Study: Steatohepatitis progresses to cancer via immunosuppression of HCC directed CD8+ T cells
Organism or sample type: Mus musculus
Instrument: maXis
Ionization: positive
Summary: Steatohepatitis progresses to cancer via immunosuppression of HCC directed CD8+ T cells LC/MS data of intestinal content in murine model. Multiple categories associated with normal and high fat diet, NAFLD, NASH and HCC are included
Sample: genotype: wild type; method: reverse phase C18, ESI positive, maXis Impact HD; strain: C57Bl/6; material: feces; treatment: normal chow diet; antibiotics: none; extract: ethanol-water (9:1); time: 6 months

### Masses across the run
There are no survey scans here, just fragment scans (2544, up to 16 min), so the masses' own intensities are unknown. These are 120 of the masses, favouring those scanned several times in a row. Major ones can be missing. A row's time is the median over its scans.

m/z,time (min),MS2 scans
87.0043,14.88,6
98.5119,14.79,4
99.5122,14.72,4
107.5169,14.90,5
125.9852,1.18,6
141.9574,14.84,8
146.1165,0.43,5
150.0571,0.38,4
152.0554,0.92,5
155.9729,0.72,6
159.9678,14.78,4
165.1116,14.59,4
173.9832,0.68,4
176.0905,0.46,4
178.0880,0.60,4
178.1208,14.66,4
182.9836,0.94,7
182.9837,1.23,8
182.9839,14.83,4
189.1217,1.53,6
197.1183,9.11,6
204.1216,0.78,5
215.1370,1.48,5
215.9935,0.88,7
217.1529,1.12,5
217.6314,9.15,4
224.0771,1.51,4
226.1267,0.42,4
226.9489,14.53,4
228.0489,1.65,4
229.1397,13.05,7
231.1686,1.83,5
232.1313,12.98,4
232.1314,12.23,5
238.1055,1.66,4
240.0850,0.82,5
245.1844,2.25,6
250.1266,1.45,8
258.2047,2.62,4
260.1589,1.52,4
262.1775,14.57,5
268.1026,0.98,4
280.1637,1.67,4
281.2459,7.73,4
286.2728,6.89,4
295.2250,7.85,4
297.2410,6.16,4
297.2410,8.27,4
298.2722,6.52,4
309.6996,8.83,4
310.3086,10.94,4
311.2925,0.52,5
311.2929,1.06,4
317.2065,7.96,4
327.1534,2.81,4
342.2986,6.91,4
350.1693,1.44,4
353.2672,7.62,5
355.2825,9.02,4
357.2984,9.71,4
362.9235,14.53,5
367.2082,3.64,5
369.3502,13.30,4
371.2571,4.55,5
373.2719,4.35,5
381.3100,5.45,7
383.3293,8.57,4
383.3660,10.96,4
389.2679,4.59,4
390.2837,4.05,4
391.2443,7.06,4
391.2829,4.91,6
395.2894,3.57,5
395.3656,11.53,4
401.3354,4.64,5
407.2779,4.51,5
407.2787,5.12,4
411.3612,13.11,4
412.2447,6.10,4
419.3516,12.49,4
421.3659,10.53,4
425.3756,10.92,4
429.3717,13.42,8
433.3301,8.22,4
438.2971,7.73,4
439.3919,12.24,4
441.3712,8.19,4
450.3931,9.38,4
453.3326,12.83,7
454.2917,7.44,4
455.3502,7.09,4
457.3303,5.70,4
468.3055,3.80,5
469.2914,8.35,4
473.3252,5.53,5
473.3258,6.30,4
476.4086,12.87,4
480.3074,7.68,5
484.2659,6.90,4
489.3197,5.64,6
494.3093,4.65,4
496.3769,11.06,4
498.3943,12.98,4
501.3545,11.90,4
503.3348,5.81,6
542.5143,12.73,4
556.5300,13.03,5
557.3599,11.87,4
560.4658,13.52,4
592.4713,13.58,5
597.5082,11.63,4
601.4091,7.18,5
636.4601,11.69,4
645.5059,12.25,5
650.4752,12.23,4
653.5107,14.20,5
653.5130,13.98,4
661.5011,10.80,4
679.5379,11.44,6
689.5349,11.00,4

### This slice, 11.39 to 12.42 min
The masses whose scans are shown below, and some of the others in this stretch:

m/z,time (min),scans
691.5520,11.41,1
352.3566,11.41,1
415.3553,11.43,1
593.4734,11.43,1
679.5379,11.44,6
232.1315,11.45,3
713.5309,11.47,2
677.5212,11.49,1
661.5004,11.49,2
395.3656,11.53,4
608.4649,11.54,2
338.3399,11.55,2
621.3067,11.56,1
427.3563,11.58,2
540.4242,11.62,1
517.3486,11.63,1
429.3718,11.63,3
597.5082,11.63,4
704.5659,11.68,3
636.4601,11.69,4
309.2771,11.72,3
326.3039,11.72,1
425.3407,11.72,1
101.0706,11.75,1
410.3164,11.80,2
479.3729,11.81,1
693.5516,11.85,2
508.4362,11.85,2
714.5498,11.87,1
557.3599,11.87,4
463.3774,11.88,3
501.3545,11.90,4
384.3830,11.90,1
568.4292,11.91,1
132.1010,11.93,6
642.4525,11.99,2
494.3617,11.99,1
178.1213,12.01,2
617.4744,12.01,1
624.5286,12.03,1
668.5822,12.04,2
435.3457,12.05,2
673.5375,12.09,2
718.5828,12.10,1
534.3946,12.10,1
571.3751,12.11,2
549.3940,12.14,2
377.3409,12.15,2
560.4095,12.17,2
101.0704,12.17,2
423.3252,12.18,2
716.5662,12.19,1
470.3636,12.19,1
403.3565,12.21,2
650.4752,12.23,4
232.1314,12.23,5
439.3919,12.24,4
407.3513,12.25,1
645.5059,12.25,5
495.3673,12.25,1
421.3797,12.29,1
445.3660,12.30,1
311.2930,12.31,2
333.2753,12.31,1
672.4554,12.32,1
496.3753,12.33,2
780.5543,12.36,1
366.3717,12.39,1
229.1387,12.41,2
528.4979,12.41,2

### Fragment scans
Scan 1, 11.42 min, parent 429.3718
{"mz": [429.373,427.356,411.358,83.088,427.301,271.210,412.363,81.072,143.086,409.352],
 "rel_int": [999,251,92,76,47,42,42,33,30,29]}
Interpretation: Ion formula C29H49O2+; adduct and structure open.

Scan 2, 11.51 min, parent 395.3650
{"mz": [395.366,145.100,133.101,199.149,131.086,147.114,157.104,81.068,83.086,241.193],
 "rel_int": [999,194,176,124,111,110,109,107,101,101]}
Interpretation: Best ion formula, uncertain: C29H47+.

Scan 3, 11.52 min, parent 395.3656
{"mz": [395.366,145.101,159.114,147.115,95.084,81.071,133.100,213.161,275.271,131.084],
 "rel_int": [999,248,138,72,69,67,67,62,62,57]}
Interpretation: Best ion formula, uncertain: C29H47+. (p = 0.72).
Assigned peaks:
- m/z 395.366 C29H47+ precursor
- m/z 275.271 C20H35+
- m/z 213.161 C16H21+
- m/z 147.115 C11H15+
- m/z 145.101 C11H13+
- m/z 133.100 C10H13+
- m/z 131.084 C10H11+
- m/z 95.084 C7H11+

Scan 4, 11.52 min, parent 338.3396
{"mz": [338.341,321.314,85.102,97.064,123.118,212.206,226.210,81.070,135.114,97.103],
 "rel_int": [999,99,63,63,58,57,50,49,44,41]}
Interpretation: Probably FA 22:1 amide, C22H43NO, as [M+H]+.

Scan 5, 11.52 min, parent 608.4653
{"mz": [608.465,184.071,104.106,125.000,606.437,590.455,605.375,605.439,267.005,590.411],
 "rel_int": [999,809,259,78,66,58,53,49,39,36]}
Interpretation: lysophosphatidylcholine; LPC 24:0; C32H66NO7P; [M+H]+.
Assigned peaks:
- m/z 608.465 C32H67NO7P+ precursor
- m/z 184.071 C5H15NO4P+
- m/z 125.000 C2H6O4P+
- m/z 104.106 C5H14NO+

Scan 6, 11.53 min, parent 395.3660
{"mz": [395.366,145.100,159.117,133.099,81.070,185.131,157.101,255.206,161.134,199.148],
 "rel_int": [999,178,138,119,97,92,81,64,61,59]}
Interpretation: Best ion formula, uncertain: C29H47+.

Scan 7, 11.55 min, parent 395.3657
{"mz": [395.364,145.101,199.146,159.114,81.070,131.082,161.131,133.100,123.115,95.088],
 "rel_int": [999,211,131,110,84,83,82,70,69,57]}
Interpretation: Best ion formula, uncertain: C29H47+.

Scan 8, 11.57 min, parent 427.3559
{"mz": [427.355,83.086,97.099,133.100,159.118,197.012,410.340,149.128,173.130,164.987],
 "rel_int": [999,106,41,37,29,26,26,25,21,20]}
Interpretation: Ion formula C29H47O2+; adduct and structure open.

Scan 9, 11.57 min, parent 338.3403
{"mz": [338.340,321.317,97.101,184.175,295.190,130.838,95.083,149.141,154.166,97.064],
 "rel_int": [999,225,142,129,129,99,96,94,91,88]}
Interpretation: Best ion formula, uncertain: C22H44NO+.

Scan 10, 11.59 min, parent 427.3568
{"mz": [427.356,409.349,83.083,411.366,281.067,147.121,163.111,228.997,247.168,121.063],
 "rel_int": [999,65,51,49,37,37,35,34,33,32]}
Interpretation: Best ion formula, uncertain: C29H47O2+. A better scan would help confirm this.

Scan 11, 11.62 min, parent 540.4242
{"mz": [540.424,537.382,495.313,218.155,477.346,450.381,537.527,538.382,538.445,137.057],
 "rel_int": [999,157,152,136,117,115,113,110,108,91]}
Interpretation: Best ion formula, uncertain: C31H58NO6+.

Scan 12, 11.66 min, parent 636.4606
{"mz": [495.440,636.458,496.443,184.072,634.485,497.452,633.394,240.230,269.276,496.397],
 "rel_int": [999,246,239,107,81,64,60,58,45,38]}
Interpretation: Ion formula C33H67NO8P+; adduct and structure open. (p = 0.99). Likely class: Glycerophospholipids.
Assigned peaks:
- m/z 636.458 C33H67NO8P+ precursor
- m/z 497.452 C31H61O4+
- m/z 495.440 C31H59O4+
- m/z 240.230 C15H30NO+
- m/z 184.072 C5H15NO4P+

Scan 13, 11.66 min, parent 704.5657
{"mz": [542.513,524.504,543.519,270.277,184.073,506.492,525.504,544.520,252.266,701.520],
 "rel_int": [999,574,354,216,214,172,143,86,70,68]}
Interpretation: Likely formula C39H77NO9 ([M+H]+, ion C39H78NO9+). (p = 0.91).
Assigned peaks:
- m/z 542.513 C33H68NO4+
- m/z 524.504 C33H66NO3+
- m/z 506.492 C33H64NO2+
- m/z 270.277 C17H36NO+
- m/z 252.266 C17H34N+

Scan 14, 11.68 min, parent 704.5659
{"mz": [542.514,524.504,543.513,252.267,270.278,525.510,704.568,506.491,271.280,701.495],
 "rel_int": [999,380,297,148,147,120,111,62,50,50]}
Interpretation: Likely formula C39H77NO9 ([M+H]+, ion C39H78NO9+). (p = 0.92).
Assigned peaks:
- m/z 704.568 C39H78NO9+ precursor
- m/z 543.513 C37H67O2+
- m/z 542.514 C33H68NO4+
- m/z 506.491 C33H64NO2+
- m/z 270.278 C17H36NO+
- m/z 252.267 C17H34N+

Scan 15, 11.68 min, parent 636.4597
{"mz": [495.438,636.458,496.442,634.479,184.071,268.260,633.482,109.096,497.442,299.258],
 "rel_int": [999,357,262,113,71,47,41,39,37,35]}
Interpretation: Ion formula C33H67NO8P+; adduct and structure open. (p = 0.99).
Assigned peaks:
- m/z 636.458 C33H67NO8P+ precursor
- m/z 495.438 C31H59O4+
- m/z 268.260 C17H34NO+
- m/z 184.071 C5H15NO4P+

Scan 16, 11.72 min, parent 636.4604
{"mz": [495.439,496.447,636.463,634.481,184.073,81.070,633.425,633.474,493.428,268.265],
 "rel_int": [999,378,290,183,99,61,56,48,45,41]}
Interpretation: Ion formula C33H67NO8P+; adduct and structure open. (p = 0.99).
Assigned peaks:
- m/z 636.463 C33H67NO8P+ precursor
- m/z 495.439 C31H59O4+
- m/z 81.070 C6H9+

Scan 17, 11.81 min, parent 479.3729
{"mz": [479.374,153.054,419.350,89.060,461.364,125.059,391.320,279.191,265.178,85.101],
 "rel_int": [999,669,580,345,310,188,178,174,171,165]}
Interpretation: Likely formula C29H50O5 ([M+H]+, ion C29H51O5+). (p = 0.81).
Assigned peaks:
- m/z 479.374 C29H51O5+ precursor
- m/z 419.350 C27H47O3+
- m/z 391.320 C25H43O3+
- m/z 265.178 C16H25O3+
- m/z 153.054 C8H9O3+
- m/z 125.059 C7H9O2+
- m/z 85.101 C6H13+

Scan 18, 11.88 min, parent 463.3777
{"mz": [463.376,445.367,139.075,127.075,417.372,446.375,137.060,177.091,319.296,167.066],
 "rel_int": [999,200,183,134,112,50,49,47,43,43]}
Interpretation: Best ion formula, uncertain: C29H51O4+. (p = 0.55).
Assigned peaks:
- m/z 463.376 C29H51O4+ precursor
- m/z 446.375 C29H50O3+•
- m/z 445.367 C29H49O3+
- m/z 417.372 C28H49O2+
- m/z 319.296 C22H39O+
- m/z 177.091 C11H13O2+
- m/z 139.075 C8H11O2+
- m/z 127.075 C7H11O2+

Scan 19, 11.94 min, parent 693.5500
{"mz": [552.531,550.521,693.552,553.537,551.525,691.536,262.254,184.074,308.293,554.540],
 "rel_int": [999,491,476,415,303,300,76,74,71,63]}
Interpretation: Ion formula C37H78N2O7P+; adduct and structure open. (p = 0.98). Likely class: Organic phosphoric acids and derivatives.
Assigned peaks:
- m/z 693.552 C37H78N2O7P+ precursor
- m/z 552.531 C35H70NO3+
- m/z 308.293 C20H38NO+

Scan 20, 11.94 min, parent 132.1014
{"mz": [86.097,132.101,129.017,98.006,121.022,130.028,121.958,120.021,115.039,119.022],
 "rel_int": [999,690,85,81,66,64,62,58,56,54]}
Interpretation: Likely formula C6H13NO2 ([M+H]+, ion C6H14NO2+). (p = 0.99).
Structure candidates for C6H13NO2 [M+H]+, most likely first:
- Isoleucine, CCC(C)C(N)C(=O)O, p=0.19
- Leucine, CC(C)CC(N)C(=O)O, p=0.04
- something else, p=0.77
Assigned peaks:
- m/z 132.101 C6H14NO2+ precursor
- m/z 86.097 C5H12N+

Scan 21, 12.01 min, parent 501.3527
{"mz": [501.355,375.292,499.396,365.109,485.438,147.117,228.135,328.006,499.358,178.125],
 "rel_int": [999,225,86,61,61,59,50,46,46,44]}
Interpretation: Low-mass fragments fit 147.117 C11H15+.

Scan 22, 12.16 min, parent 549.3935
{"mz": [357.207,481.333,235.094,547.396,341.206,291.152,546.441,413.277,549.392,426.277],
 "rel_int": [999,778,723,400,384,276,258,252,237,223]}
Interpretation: Mass differences fit C5H8 to 481.333.

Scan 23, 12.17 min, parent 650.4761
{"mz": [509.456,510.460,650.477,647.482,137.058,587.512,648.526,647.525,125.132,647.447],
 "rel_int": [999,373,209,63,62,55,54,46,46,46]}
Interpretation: Fragments are those of a phosphatidylethanolamine. Mass fits PE 29:0, C34H68NO8P, as [M+H]+.
Assigned peaks:
- m/z 650.477 C34H69NO8P+ precursor
- m/z 509.456 C32H61O4+
- m/z 137.058 C8H9O2+
- m/z 125.132 C9H17+

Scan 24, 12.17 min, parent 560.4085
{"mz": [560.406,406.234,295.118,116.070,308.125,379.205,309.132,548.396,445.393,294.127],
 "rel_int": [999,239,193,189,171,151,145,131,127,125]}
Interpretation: Low-mass fragments fit 116.070 C5H10NO2+. Tentative formulas, best first: C37H54NO3+ 0.20.

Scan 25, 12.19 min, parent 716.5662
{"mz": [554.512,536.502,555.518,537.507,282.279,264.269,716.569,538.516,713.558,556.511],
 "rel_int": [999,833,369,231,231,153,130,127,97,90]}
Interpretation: Lipid HexCer 34:0;O4 (C40H79NO10, [M+H-H2O]+); chains and positions are not fixed. (p = 0.94).
Assigned peaks:
- m/z 716.569 C40H78NO9+ precursor
- m/z 554.512 C34H68NO4+
- m/z 538.516 C34H68NO3+
- m/z 536.502 C34H66NO3+
- m/z 282.279 C18H36NO+
- m/z 264.269 C18H34N+

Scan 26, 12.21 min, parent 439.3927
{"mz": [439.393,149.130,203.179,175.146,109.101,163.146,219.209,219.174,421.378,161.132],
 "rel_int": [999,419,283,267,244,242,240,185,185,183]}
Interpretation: Ion formula C31H51O+; adduct and structure open. (p = 0.93).
Structure candidates for C31H50O [M+H]+, most likely first:
- CC1CCC2(C)C(CCC3(C)C2CC=C2C4CC(C)(C)CC(=O)C4(C)CCC23C)C1(C)C, p=0.07
- CC(=O)C12CCC(C)(C)CC1C1=CCC3C4(C)CCC(C)C(C)C4CCC3(C)C1(C)CC2, p=0.06
- CC1CCC2(C)CCC3(C)C(=CCC4C5(C)CCC(C=O)C(C)(C)C5CCC43C)C2C1C, p=0.05
- C=CC12CCC(C(C)C)C1C1CCC3C4(C)CCC(=O)C(C)(C)C4CCC3(C)C1(C)CC2, p=0.04
- CC1CCC2(C)CCC3(C)C(=CCC4C3(C)CCC3(C)C(C)(C)C(=O)CCC43C)C2C1C, p=0.03
- something else, p=0.75
Assigned peaks:
- m/z 439.393 C31H51O+ precursor
- m/z 421.378 C31H49+
- m/z 219.209 C16H27+
- m/z 219.174 C15H23O+
- m/z 203.179 C15H23+
- m/z 175.146 C13H19+
- m/z 163.146 C12H19+
- m/z 161.132 C12H17+
- m/z 149.130 C11H17+
- m/z 109.101 C8H13+

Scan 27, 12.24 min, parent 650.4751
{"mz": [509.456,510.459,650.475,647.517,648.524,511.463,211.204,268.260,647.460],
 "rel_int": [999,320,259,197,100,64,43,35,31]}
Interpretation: [M+H]+ of PE 29:0, C34H68NO8P (rule-based lipid annotation).
Assigned peaks:
- m/z 650.475 C34H69NO8P+ precursor
- m/z 509.456 C32H61O4+
- m/z 211.204 C14H27O+

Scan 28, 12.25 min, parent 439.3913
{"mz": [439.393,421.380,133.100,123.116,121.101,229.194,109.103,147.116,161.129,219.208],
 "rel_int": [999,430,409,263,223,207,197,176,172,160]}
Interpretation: Ion formula C31H51O+; adduct and structure open. (p = 0.96).
Assigned peaks:
- m/z 439.393 C31H51O+ precursor
- m/z 421.380 C31H49+
- m/z 229.194 C17H25+
- m/z 219.208 C16H27+
- m/z 147.116 C11H15+
- m/z 133.100 C10H13+
- m/z 123.116 C9H15+
- m/z 121.101 C9H13+

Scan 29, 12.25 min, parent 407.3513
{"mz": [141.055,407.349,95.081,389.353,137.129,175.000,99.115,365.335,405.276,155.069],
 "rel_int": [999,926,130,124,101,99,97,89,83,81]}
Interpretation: Best ion formula, uncertain: C26H47O3+. (p = 0.61).
Structure candidates for C26H46O3 [M+H]+, most likely first:
- 3-[(E)-docos-1-enyl]oxolane-2,5-dione, CCCCCCCCCCCCCCCCCCCCC=CC1CC(=O)OC1=O, p=0.06
- [3-(2-ethylhexoxy)-5-undecoxyphenyl]methanol, CCCCCCCCCCCOc1cc(CO)cc(OCC(CC)CCCC)c1, p=0.06
- something else, p=0.88
Assigned peaks:
- m/z 407.349 C26H47O3+ precursor
- m/z 155.069 C8H11O3+
- m/z 141.055 C7H9O3+
- m/z 99.115 C7H15+

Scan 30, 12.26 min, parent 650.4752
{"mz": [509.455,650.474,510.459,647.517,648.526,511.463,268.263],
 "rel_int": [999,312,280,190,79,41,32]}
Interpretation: phosphatidylethanolamine; PE 29:0; C34H68NO8P; [M+H]+.
Assigned peaks:
- m/z 650.474 C34H69NO8P+ precursor
- m/z 509.455 C32H61O4+

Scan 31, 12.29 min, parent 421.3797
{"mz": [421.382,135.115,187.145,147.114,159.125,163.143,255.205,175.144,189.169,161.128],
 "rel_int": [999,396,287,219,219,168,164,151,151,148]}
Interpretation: Best ion formula, uncertain: C31H49+. Another ion of the same compound would help confirm this.

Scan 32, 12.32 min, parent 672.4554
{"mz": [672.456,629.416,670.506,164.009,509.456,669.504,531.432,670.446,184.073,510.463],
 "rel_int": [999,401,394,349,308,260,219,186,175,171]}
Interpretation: Best ion formula, uncertain: C34H68NNaO8P+. (p = 0.58).
Assigned peaks:
- m/z 672.456 C34H68NNaO8P+ precursor
- m/z 629.416 C32H63NaO8P+
- m/z 531.432 C32H60NaO4+
- m/z 509.456 C32H61O4+

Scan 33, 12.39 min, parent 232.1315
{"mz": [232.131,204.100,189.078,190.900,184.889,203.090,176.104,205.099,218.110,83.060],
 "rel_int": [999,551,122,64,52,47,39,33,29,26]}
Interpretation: Best ion formula, uncertain: C14H18NO2+. A better scan would help confirm this. (p = 0.77).
Assigned peaks:
- m/z 232.131 C14H18NO2+ precursor
- m/z 204.100 C12H14NO2+
- m/z 189.078 C11H11NO2+•

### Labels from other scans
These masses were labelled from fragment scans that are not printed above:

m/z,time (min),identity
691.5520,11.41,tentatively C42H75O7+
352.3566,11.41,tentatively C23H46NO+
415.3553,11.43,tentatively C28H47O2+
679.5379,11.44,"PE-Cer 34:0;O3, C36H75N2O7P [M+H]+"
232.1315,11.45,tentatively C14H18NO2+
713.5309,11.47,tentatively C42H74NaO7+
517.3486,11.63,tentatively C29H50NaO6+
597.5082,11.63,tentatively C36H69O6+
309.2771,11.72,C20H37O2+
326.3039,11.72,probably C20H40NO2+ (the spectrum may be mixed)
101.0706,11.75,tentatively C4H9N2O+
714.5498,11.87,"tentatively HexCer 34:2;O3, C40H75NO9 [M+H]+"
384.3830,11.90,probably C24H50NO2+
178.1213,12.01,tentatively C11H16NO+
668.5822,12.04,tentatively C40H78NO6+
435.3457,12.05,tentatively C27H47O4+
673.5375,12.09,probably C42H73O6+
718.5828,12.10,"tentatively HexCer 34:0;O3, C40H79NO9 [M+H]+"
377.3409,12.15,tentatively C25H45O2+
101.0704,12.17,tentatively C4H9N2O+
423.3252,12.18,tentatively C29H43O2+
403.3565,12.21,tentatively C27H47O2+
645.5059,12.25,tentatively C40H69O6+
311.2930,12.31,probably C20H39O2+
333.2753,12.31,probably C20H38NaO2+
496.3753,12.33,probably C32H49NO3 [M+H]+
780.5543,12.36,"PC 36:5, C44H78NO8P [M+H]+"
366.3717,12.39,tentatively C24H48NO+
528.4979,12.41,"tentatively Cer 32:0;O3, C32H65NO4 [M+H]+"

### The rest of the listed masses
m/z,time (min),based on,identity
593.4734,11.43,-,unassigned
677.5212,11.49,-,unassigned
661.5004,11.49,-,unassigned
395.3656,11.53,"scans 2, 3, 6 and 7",tentatively C29H47+
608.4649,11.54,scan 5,"LPC 24:0, C32H66NO7P [M+H]+"
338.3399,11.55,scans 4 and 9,"likely FA 22:1 amide, C22H43NO [M+H]+, usually a lab contaminant"
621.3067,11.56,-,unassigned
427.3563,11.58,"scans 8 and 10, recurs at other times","probably C29H47O2+ (perhaps background, or a peak's tail)"
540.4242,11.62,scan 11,tentatively C31H58NO6+
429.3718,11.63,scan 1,probably C29H49O2+
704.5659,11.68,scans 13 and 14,probably C39H77NO9 [M+H]+
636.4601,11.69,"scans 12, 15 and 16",C33H67NO8P+
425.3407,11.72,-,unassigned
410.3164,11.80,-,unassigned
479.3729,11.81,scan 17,probably C29H50O5 [M+H]+
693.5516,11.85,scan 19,C37H78N2O7P+
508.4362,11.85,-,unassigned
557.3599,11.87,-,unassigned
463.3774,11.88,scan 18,tentatively C29H51O4+
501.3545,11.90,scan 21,unassigned
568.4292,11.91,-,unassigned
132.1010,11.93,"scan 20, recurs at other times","probably C6H13NO2 [M+H]+ (perhaps background, or a peak's tail)"
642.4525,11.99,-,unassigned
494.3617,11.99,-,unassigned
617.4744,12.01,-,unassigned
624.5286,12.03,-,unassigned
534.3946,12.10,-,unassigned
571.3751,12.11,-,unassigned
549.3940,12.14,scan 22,unassigned
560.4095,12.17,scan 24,unassigned
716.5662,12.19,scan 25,"HexCer 34:0;O4, C40H79NO10 [M+H-H2O]+"
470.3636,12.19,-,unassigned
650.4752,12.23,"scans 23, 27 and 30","PE 29:0, C34H68NO8P [M+H]+"
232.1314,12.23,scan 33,tentatively C14H18NO2+
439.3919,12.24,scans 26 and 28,C31H51O+
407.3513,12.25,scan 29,tentatively C26H47O3+
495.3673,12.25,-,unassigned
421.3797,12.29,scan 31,tentatively C31H49+
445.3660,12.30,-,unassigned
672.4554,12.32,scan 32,tentatively C34H68NNaO8P+
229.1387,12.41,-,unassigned